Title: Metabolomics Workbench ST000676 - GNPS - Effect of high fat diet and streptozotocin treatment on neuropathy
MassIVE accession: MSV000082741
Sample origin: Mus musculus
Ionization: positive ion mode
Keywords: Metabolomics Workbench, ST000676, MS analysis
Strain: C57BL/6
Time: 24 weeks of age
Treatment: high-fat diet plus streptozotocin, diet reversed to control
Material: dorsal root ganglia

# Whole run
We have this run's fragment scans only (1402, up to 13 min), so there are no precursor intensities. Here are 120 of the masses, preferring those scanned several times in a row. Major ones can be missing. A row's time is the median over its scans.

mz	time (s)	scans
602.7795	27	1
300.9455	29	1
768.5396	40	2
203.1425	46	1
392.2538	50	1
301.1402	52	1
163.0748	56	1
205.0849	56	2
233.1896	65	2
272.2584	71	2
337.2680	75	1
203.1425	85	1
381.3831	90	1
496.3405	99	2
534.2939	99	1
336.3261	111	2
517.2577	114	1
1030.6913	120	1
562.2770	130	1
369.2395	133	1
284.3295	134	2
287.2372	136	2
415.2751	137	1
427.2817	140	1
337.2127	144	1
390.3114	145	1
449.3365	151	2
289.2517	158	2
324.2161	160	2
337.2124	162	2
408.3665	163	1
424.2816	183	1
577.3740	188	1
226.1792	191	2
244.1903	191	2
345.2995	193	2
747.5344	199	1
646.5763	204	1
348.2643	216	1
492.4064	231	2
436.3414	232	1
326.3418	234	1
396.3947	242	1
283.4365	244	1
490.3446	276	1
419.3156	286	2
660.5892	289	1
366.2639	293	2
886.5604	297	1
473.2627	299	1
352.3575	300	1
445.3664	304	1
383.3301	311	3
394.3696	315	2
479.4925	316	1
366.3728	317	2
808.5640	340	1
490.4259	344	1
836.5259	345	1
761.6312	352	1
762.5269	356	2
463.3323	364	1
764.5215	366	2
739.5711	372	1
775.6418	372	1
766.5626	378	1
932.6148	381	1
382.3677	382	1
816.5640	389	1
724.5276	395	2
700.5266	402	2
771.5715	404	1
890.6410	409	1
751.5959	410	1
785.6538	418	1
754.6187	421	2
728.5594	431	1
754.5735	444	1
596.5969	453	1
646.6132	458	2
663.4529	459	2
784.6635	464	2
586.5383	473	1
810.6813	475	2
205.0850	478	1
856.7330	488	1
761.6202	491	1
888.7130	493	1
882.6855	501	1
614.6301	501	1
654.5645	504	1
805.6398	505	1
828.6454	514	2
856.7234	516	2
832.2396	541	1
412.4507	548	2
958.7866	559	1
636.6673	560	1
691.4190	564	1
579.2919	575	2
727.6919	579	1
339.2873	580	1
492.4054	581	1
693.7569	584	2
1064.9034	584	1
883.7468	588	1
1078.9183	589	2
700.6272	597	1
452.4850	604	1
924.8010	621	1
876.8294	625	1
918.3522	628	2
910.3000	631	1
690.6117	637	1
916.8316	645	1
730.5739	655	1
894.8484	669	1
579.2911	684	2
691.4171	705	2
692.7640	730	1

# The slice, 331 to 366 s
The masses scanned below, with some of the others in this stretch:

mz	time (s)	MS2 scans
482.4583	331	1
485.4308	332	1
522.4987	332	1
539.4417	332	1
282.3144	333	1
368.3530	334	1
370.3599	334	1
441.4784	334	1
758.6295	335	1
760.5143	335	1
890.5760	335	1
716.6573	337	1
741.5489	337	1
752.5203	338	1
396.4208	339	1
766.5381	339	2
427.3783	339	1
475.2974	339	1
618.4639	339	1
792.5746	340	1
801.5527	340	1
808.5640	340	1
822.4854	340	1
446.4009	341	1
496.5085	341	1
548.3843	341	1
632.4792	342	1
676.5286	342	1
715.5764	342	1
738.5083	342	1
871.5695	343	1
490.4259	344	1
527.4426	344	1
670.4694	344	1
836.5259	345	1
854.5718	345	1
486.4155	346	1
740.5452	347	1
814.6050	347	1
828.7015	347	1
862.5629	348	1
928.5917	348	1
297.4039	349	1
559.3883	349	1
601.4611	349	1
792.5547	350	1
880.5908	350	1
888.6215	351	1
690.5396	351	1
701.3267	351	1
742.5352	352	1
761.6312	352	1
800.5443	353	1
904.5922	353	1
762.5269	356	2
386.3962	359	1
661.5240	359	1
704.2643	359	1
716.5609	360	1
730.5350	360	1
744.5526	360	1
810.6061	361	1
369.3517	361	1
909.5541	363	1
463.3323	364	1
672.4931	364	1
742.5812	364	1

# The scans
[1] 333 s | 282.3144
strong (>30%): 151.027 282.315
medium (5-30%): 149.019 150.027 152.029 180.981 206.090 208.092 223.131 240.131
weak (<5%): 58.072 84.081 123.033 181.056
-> Ion formula C19H40N+; adduct and structure open. May be an in-source fragment.

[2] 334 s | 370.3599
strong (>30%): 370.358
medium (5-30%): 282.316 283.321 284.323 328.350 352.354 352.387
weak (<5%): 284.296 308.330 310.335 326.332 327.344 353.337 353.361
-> Best ion formula, uncertain: C23H46NO2+. What was isolated is the M+2 isotope of that ion.

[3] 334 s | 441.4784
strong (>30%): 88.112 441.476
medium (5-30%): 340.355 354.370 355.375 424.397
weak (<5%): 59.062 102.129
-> Fragments with one fitting formula: 88.112 C5H14N+. Formula candidates: C28H61N2O+ 0.25. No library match.

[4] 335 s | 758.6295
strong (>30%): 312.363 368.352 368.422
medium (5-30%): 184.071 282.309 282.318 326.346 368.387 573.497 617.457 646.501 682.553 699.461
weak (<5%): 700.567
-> Best ion formula, uncertain: C47H84NO6+.
Annotated peaks:
312.363: C21H46N+
368.352: C23H46NO2+
368.387: C24H50NO+
646.501: C39H68NO6+
682.553: C44H74O5+•

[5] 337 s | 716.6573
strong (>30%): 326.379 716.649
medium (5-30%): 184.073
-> Formula candidates: C46H86NO4+ 0.34. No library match.

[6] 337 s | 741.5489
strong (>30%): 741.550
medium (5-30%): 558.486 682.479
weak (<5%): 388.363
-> Ion C39H79N2NaO7P+, likely [M+Na]+ of C39H79N2O7P; structure open.
Annotated peaks:
682.479: C36H70NNaO7P+
741.550: precursor

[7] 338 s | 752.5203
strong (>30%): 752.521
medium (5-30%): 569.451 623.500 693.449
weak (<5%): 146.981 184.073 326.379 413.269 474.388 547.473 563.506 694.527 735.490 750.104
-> Ion C40H76NNaO8P+, likely [M+Na]+ of C40H76NO8P; structure open. Likely class: Glycerophospholipids. A better scan would help confirm this.
Annotated peaks:
146.981: C2H5NaO4P+
326.379: C22H48N+
547.473: C35H63O4+
693.449: C37H67NaO8P+
735.490: C40H73NaO8P+
752.521: precursor

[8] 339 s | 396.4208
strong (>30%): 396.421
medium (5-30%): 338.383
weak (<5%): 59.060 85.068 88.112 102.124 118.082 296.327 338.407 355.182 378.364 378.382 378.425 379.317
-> Best ion formula, uncertain: C26H54NO+. A better scan would help confirm this.

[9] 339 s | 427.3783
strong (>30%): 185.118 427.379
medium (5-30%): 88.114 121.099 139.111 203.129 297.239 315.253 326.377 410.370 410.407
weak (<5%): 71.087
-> Ion C26H51O4+, likely [M+H]+ of C26H50O4; structure open. Likely class: Fatty Acyls. A better scan would help confirm this.
Annotated peaks:
139.111: C9H15O+
185.118: C10H17O3+
203.129: C10H19O4+
315.253: C18H35O4+
427.379: precursor

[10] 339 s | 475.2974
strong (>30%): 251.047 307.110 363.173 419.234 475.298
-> Tentatively bis(2,4-ditert-butylphenyl) hydrogen phosphate, CC(C)(C)c1ccc(OP(=O)(O)Oc2ccc(C(C)(C)C)cc2C(C)(C)C)c(C(C)(C)C)c1 (C28H43O4P, [M+H]+).
Candidates for C28H43O4P [M+H]+, with the chance of each:
bis(2,4-ditert-butylphenyl) hydrogen phosphate, CC(C)(C)c1ccc(OP(=O)(O)Oc2ccc(C(C)(C)C)cc2C(C)(C)C)c(C(C)(C)C)c1: 0.59
none of these: 0.41
Annotated peaks:
251.047: C12H12O4P+
307.110: C16H20O4P+
363.173: C20H28O4P+
419.234: C24H36O4P+
475.298: precursor

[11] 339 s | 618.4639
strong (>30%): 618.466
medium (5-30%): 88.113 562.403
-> Losses from the precursor: C4H8 to 562.403. Fragments with one fitting formula: 88.113 C5H14N+. Formula candidates: C37H65NO4P+ 0.09. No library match.

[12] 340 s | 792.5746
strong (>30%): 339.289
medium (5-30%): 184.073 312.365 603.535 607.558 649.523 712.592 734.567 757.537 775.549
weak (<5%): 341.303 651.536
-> Ion C42H83NO10P+, likely [M+NH4]+ of C42H79O10P; structure open. Likely class: Glycerophospholipids.
Annotated peaks:
184.073: C5H15NO4P+
339.289: C21H39O3+
341.303: C21H41O3+
603.535: C39H71O4+
734.567: C40H81NO8P+
757.537: C42H78O9P+
775.549: C42H80O10P+

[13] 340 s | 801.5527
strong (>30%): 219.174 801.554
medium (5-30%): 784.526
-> Tentatively Irganox 3114, CC(C)(C)c1cc(Cn2c(=O)n(Cc3cc(C(C)(C)C)c(O)c(C(C)(C)C)c3)c(=O)n(Cc3cc(C(C)(C)C)c(O)c(C(C)(C)C)c3)c2=O)cc(C(C)(C)C)c1O (C48H69N3O6, [M+NH4]+). Likely class: Benzene and substituted derivatives.
Candidates for C48H69N3O6 [M+NH4]+, with the chance of each:
Irganox 3114, CC(C)(C)c1cc(Cn2c(=O)n(Cc3cc(C(C)(C)C)c(O)c(C(C)(C)C)c3)c(=O)n(Cc3cc(C(C)(C)C)c(O)c(C(C)(C)C)c3)c2=O)cc(C(C)(C)C)c1O: 0.65
none of these: 0.35
Annotated peaks:
219.174: C15H23O+
784.526: C48H70N3O6+
801.554: precursor

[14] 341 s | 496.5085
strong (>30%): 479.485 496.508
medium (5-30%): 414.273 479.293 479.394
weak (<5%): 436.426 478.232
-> Ion formula C32H66NO2+; adduct and structure open.
Annotated peaks:
479.485: C32H63O2+
496.508: precursor

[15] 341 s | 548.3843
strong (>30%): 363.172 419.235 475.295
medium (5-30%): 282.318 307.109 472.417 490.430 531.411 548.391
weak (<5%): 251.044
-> Formula candidates: C32H55NO4P+ 0.10. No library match.

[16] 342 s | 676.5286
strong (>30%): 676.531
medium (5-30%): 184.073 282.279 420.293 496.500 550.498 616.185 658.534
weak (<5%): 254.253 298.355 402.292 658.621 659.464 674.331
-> Level 3: PC O-29:1 | C37H74NO7P | [M+H]+.
Annotated peaks:
184.073: C5H15NO4P+
282.279: C18H36NO+
550.498: C31H69NO4P+
676.531: precursor

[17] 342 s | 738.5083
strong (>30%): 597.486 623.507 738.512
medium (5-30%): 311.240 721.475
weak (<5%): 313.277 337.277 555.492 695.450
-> phosphatidylethanolamine; PE 36:5; C41H72NO8P; [M+H]+. Sum composition; the individual chains are not resolved.
Annotated peaks:
555.492: C34H68O3P+
597.486: C39H65O4+
623.507: C37H70NO4P+•
738.512: precursor

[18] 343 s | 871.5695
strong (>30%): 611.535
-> Likely the lipid PI O-38:5 (C47H83O12P, [M+H]+). A better scan would help confirm this.
Annotated peaks:
611.535: C41H71O3+

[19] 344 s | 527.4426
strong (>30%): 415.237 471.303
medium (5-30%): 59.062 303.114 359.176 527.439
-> Ion formula C30H59N2O5+; adduct and structure open. This ion alone may not settle the call. Much of the strong signal is not assigned to this ion.

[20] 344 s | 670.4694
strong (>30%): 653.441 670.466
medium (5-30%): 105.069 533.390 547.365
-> [M+NH4]+ of C40H60O7; a weak lead is CCCCCCCCCCCCCCCCCC(=O)OCC(O)C1OC(c2ccc(C)cc2)OC2COC(c3ccc(C)cc3)OC21 or something close to it.
Annotated peaks:
105.069: C8H9+
547.365: C32H51O7+
653.441: C40H61O7+
670.466: precursor

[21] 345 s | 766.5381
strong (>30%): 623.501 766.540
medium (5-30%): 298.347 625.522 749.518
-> Lipid PE 38:5 (C43H76NO8P, [M+H]+); chains and positions are not fixed.
Annotated peaks:
298.347: C20H44N+
625.522: C41H69O4+
766.540: precursor

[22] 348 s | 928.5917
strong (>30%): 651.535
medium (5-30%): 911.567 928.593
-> A weak lead: PI 40:6, C49H83O13P, [M+NH4]+.
Annotated peaks:
911.567: C49H84O13P+
928.593: precursor

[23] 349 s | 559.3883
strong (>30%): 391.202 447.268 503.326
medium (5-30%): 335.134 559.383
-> Ion C34H56O4P+, likely [M+H]+ of C34H55O4P; structure open. A better scan would help confirm this.
Annotated peaks:
391.202: C22H32O4P+
447.268: C26H40O4P+
503.326: C30H48O4P+

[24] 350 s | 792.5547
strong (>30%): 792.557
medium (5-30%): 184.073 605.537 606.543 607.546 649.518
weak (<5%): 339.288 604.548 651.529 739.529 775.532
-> Best ion formula, uncertain: C45H79NO8P+.
Annotated peaks:
184.073: C5H15NO4P+
339.288: C21H39O3+
739.529: C42H76O8P+
792.557: precursor

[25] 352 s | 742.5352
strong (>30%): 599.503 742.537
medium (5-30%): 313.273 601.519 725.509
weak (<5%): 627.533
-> [M+NH4]+ of C41H73O8P; a weak lead is CCCCCC=CCC=CCC=CCC=CCCCC(=O)OC(COC(=O)CCCCCCCCCCCCCCC)COP(=O)(O)OCC or something close to it. Likely class: Glycerophospholipids.
Annotated peaks:
313.273: C19H37O3+
599.503: C39H67O4+
601.519: C39H69O4+
725.509: C41H74O8P+
742.537: precursor

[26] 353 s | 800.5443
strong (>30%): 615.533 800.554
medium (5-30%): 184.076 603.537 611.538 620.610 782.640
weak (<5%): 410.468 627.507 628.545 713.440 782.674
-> Level 3: PS 37:3 | C43H78NO10P | [M+H]+. Sum composition; the individual chains are not resolved.
Annotated peaks:
611.538: C41H71O3+
615.533: C40H71O4+
628.545: C37H75NO4P+
713.440: C38H66O10P+

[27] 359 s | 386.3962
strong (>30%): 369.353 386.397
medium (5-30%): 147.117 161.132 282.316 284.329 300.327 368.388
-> Ion formula C24H52NO2+; adduct and structure open. Much of the strong signal is not assigned to this ion.

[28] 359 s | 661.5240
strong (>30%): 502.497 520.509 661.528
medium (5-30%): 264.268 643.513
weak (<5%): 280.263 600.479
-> Likely the lipid PE-Cer 34:1;O2 (C36H73N2O6P, [M+H]+).
Annotated peaks:
264.268: C18H34N+
280.263: C18H34NO+
502.497: C34H64NO+
520.509: C34H66NO2+
643.513: C36H72N2O5P+
661.528: precursor

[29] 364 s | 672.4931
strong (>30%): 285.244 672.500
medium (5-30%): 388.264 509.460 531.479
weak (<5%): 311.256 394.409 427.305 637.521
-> A weak lead: PE O-32:3, C37H70NO7P, [M+H]+.
Annotated peaks:
285.244: C20H31N+•
311.256: C19H35O3+
509.460: C35H59NO+•
531.479: C35H63O3+
672.500: precursor

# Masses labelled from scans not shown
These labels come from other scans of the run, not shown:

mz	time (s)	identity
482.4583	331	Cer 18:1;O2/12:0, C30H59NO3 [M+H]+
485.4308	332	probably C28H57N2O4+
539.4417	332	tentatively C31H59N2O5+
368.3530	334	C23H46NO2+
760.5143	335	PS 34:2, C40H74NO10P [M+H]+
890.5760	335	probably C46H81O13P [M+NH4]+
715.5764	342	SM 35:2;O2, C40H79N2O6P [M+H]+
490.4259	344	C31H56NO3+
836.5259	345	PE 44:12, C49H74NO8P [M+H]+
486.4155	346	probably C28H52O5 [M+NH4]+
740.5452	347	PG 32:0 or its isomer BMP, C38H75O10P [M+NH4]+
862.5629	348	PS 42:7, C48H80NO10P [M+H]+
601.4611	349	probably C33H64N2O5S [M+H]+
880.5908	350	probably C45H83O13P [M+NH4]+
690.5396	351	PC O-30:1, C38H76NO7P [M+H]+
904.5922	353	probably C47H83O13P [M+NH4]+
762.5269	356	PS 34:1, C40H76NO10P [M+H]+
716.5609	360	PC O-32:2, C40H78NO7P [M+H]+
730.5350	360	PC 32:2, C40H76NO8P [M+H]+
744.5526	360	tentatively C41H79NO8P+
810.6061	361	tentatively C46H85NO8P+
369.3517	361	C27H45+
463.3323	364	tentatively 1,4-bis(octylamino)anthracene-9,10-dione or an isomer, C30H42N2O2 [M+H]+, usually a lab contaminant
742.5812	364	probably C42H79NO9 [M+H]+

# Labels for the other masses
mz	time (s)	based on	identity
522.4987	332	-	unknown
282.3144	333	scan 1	probably C19H40N+
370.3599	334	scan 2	perhaps an isotope peak of C23H46NO2+
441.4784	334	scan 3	unknown
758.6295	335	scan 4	tentatively C47H84NO6+
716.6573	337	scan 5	unknown
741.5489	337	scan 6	probably C39H79N2O7P [M+Na]+
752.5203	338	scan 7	probably C40H76NO8P [M+Na]+
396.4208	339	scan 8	tentatively C26H54NO+
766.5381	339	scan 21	PE 38:5, C43H76NO8P [M+H]+
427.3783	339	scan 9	probably C26H50O4 [M+H]+
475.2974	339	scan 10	tentatively bis(2,4-ditert-butylphenyl) hydrogen phosphate, C28H43O4P [M+H]+, usually a lab contaminant
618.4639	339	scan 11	unknown
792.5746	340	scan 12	probably C42H79O10P [M+NH4]+
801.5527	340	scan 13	tentatively Irganox 3114, C48H69N3O6 [M+NH4]+, usually a lab contaminant
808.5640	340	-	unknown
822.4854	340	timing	probably [M+K]+ of the molecule that gives 801.5527 (tentatively Irganox 3114), usually a lab contaminant
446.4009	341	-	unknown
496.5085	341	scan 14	C32H66NO2+
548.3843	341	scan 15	unknown
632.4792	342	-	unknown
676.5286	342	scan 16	PC O-29:1, C37H74NO7P [M+H]+
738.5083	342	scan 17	PE 36:5, C41H72NO8P [M+H]+
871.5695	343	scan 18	likely PI O-38:5, C47H83O12P [M+H]+
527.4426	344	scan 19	probably C30H59N2O5+ (the spectrum may be mixed)
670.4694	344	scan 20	tentatively CCCCCCCCCCCCCCCCCC(=O)OCC(O)C1OC(c2ccc(C)cc2)OC2COC(c3ccc(C)cc3)OC21 or an isomer, C40H60O7 [M+NH4]+, usually a lab contaminant
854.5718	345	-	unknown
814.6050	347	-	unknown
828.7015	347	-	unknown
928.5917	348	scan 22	tentatively PI 40:6, C49H83O13P [M+NH4]+
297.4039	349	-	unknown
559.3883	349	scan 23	probably C34H55O4P [M+H]+
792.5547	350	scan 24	tentatively C45H79NO8P+
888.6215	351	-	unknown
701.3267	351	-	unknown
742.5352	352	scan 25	tentatively CCCCCC=CCC=CCC=CCC=CCCCC(=O)OC(COC(=O)CCCCCCCCCCCCCCC)COP(=O)(O)OCC or an isomer, C41H73O8P [M+NH4]+
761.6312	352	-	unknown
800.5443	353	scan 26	PS 37:3, C43H78NO10P [M+H]+
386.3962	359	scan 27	probably C24H52NO2+ (the spectrum may be mixed)
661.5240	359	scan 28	likely PE-Cer 34:1;O2, C36H73N2O6P [M+H]+
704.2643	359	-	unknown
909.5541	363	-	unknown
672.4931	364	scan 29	tentatively PE O-32:3, C37H70NO7P [M+H]+

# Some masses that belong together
- At 340 s, 2 masses probably come from one molecule, tentatively Irganox 3114 (C48H69N3O6), usually a lab contaminant: 801.5527 [M+NH4]+ and 822.4854 [M+K]+.